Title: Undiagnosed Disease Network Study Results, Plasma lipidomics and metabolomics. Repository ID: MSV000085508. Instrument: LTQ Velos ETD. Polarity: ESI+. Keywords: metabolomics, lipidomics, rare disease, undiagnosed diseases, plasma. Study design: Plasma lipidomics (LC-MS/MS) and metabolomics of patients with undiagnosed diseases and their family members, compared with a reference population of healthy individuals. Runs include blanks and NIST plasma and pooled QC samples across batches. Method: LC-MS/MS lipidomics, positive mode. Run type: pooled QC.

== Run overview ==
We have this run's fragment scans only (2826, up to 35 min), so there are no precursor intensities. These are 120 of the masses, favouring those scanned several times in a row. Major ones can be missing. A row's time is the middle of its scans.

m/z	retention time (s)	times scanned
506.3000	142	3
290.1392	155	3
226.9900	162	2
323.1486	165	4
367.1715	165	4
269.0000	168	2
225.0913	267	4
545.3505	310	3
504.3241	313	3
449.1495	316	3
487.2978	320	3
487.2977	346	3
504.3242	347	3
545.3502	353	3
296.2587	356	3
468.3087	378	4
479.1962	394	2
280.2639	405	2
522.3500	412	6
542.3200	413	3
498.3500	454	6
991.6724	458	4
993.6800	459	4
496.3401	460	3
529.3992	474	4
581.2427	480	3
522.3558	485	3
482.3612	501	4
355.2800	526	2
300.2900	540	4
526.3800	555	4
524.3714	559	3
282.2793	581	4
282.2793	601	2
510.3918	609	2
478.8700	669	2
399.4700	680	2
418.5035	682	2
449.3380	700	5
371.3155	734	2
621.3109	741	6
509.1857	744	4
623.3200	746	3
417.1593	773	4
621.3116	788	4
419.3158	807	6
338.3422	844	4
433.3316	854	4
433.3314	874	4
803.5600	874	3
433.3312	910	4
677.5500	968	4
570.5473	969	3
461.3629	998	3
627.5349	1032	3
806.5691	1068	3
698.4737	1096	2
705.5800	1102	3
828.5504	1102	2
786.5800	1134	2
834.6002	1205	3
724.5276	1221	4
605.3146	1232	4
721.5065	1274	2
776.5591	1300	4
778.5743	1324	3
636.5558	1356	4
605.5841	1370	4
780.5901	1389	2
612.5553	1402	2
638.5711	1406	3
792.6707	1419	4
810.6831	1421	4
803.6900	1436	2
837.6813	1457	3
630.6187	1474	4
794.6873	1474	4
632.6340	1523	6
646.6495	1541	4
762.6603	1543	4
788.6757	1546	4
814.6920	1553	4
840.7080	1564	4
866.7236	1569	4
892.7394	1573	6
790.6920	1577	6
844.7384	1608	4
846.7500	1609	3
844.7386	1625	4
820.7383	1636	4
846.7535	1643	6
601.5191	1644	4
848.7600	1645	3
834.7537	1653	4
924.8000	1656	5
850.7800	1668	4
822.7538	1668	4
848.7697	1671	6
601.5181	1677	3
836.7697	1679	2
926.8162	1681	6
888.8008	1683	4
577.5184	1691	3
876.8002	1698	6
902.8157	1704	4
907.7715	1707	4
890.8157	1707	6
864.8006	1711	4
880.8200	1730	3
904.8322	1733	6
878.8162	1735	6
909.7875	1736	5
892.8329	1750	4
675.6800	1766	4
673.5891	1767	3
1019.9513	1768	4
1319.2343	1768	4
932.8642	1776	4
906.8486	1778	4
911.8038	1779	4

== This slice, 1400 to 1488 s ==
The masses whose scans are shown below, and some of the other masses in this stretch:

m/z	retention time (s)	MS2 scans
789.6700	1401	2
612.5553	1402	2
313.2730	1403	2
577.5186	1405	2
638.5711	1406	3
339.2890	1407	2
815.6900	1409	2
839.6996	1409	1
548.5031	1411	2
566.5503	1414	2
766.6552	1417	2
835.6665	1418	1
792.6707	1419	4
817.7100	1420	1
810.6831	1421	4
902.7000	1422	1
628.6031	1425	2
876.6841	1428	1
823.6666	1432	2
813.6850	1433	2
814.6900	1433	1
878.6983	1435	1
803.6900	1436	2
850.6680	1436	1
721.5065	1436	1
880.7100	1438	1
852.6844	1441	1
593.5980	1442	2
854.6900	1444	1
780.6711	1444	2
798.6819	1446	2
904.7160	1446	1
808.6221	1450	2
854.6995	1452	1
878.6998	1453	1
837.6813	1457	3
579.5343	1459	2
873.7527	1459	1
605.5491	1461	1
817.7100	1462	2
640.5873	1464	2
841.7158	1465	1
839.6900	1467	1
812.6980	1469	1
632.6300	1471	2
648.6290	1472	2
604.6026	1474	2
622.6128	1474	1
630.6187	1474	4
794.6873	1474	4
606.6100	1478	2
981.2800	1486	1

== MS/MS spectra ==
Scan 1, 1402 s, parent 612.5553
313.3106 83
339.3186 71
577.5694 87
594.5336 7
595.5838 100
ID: Tentative composition C37H74NO5+. A better scan would help confirm this. Some main peaks are unassigned, so the spectrum may be mixed.

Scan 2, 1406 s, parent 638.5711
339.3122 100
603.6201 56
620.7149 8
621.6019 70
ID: Tentative composition C39H76NO5+. A better scan would help confirm this. Some main peaks are unassigned, so the spectrum may be mixed.

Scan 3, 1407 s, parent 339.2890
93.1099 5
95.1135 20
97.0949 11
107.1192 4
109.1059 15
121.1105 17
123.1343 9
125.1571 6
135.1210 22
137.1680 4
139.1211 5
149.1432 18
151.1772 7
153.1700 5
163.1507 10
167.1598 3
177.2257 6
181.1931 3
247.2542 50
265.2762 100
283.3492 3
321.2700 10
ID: Tentative composition C21H39O3+. A better scan would help confirm this.

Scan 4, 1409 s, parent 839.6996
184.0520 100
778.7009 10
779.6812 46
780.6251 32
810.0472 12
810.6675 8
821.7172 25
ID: Probably SM 44:3;O2, C49H95N2O6P, as [M+H]+. A better scan would help confirm this.
Annotated peaks: 779.6812 C47H92N2O4P+ (loss of C2H4O2) | 780.6251 C46H87NO6P+ (loss of C3H9N)

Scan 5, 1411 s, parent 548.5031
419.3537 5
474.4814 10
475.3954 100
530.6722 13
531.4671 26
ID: The ion is C35H66NO3+. A better scan would help confirm this. Some main peaks are unassigned, so the spectrum may be mixed.

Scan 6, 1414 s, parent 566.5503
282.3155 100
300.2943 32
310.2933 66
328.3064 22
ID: The ion is C36H72NO3+. A better scan would help confirm this. Some main peaks are unassigned, so the spectrum may be mixed.

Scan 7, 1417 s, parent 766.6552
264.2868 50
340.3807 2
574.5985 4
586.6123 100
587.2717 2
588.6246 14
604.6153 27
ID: The ion is C46H88NO7+. A better scan would help confirm this.

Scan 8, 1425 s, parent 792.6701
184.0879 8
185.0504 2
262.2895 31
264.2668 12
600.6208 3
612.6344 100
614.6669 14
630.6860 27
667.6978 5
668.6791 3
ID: Tentative composition C48H90NO7+.

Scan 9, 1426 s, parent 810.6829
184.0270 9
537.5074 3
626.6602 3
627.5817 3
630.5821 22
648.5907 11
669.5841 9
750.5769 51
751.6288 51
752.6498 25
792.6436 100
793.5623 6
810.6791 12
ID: Tentative composition C48H92NO8+. A better scan would help confirm this.

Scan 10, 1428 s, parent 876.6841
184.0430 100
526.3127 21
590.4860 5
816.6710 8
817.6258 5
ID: Tentative composition C52H95NO7P+. A better scan would help confirm this.

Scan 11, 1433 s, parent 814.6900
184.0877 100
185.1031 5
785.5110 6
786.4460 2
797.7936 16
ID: A weak lead: SM 42:2;O2, C47H93N2O6P, [M+H]+. The selected precursor is its M+1 isotope peak.

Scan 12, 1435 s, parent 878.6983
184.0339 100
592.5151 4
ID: Tentative composition C52H97NO7P+. A better scan would help confirm this. Some main peaks are unassigned, so the spectrum may be mixed.

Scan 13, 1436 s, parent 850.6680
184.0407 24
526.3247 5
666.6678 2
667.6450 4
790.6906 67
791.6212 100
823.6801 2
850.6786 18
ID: A weak lead: PC O-42:5, C50H92NO7P, [M+H]+. A better scan would help confirm this.
Annotated peaks: 791.6212 C47H86NO6P+• | 850.6786 C50H93NO7P+ precursor

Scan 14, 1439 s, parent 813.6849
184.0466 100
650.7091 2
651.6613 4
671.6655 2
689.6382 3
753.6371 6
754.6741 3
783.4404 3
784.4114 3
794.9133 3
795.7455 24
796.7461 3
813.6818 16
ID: Tentative composition C47H94N2O6P+. A better scan would help confirm this.

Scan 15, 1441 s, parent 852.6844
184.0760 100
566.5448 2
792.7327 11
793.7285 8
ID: Probably PC O-42:4, C50H94NO7P, as [M+H]+.
Annotated peaks: 184.0760 C12H10NO+

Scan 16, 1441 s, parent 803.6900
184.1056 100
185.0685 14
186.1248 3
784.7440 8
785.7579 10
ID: Tentative composition C46H94N2O6P+. The selected precursor is its M+2 isotope peak.

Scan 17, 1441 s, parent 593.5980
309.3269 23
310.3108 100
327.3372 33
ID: Likely CCCCCCCCCCCCCCCCCC(=O)NCCNC(=O)CCCCCCCCCCCCCCCCC or a close isomer (C38H76N2O2, [M+H]+).
Annotated peaks: 309.3269 C20H41N2+ | 310.3108 C20H40NO+ | 327.3372 C20H43N2O+

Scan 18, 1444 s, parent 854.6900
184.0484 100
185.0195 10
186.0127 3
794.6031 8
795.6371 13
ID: Tentative composition C50H95NO7P+. The selected precursor is its M+2 isotope peak.

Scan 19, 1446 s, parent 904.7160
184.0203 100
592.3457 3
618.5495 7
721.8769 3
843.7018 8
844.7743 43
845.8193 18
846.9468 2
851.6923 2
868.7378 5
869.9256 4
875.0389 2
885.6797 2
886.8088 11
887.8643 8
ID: Tentative composition C54H99NO7P+. A better scan would help confirm this. Some main peaks are unassigned, so the spectrum may be mixed.

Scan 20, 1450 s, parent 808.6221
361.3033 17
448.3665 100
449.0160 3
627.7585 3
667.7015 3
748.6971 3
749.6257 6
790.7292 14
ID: The ion is C47H87NO7P+. A better scan would help confirm this.

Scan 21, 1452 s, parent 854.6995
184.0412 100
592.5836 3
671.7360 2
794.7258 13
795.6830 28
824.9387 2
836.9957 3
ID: Tentative composition C50H97NO7P+. A better scan would help confirm this. Some main peaks are unassigned, so the spectrum may be mixed.

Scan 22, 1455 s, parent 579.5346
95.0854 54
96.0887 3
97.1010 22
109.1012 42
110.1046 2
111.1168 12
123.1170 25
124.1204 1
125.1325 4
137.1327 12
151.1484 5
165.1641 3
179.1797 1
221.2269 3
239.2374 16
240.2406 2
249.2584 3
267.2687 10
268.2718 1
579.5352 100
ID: Tentative composition C37H71O4+.
Annotated peaks: 95.0854 C7H11+ | 97.1010 C7H13+ | 109.1012 C8H13+ | 111.1168 C8H15+ | 123.1170 C9H15+ | 125.1325 C9H17+ | 137.1327 C10H17+ | 151.1484 C11H19+ | 165.1641 C12H21+ | 221.2269 C16H29+ | 239.2374 C16H31O+ | 249.2584 C18H33+ | 267.2687 C18H35O+ | 579.5352 C37H71O4+ precursor

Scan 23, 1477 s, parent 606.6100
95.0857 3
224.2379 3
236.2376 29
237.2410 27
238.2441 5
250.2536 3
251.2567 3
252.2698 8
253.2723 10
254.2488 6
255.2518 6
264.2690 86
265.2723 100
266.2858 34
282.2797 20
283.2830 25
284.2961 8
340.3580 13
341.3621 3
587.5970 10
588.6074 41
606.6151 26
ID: Tentative composition C40H78NO2+. The selected precursor is its M+2 isotope peak.

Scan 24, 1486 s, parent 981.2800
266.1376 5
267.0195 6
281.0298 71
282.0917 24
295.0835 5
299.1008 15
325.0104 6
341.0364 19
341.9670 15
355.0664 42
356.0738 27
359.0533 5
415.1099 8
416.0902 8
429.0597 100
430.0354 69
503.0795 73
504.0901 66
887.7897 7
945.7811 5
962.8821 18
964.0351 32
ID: Likely siloxane background ion. A better scan would help confirm this.

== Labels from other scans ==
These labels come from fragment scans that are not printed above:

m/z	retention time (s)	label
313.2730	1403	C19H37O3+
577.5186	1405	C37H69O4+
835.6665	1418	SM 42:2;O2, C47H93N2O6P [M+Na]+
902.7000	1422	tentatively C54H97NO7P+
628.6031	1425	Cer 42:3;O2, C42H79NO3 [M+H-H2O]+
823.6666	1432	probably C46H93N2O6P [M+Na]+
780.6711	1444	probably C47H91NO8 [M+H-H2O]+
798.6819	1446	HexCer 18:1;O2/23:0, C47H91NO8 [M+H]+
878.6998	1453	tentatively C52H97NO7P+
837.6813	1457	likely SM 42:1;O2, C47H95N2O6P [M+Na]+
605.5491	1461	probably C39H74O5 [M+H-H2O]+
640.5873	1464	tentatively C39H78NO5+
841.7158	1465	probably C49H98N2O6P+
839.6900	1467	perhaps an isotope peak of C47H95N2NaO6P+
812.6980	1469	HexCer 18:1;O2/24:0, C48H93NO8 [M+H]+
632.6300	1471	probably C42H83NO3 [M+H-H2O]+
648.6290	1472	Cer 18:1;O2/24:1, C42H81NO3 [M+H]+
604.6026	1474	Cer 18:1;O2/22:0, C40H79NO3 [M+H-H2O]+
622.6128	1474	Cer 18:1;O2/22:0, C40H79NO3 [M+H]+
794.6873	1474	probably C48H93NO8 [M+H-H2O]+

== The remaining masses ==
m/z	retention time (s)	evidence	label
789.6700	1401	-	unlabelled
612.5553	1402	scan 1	tentatively C37H74NO5+ (the spectrum may be mixed)
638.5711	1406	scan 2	tentatively C39H76NO5+ (the spectrum may be mixed)
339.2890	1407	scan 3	tentatively C21H39O3+
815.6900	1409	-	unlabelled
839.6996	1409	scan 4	likely SM 44:3;O2, C49H95N2O6P [M+H]+
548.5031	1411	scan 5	probably C35H66NO3+ (the spectrum may be mixed)
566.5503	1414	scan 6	probably C36H72NO3+ (the spectrum may be mixed)
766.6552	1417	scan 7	probably C46H88NO7+
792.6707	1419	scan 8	tentatively C48H90NO7+
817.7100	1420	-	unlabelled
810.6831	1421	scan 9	tentatively C48H92NO8+
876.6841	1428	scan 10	tentatively C52H95NO7P+
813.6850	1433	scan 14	tentatively C47H94N2O6P+
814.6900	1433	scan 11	perhaps an isotope peak of C47H94N2O6P+
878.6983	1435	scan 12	tentatively C52H97NO7P+ (the spectrum may be mixed)
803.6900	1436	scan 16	perhaps an isotope peak of C46H94N2O6P+
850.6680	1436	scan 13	tentatively PC O-42:5, C50H92NO7P [M+H]+
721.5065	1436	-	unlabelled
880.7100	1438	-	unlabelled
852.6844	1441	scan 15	likely PC O-42:4, C50H94NO7P [M+H]+
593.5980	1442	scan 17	likely CCCCCCCCCCCCCCCCCC(=O)NCCNC(=O)CCCCCCCCCCCCCCCCC or an isomer, C38H76N2O2 [M+H]+, usually a lab contaminant
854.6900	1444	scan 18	perhaps an isotope peak of C50H95NO7P+
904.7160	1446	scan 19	tentatively C54H99NO7P+ (the spectrum may be mixed)
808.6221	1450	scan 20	probably C47H87NO7P+
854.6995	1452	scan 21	tentatively C50H97NO7P+ (the spectrum may be mixed)
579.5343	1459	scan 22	tentatively C37H71O4+
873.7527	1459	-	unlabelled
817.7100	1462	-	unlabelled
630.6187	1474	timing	probably [M+H-H2O]+ of the molecule that gives 648.6290 (Cer 18:1;O2/24:1)
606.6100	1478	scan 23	perhaps an isotope peak of C40H78NO2+
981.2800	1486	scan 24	probably a siloxane background ion

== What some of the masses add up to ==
- At 1472 s, 2 masses probably come from one molecule, Cer 18:1;O2/24:1 (C42H81NO3): 648.6290 [M+H]+ and 630.6187 [M+H-H2O]+.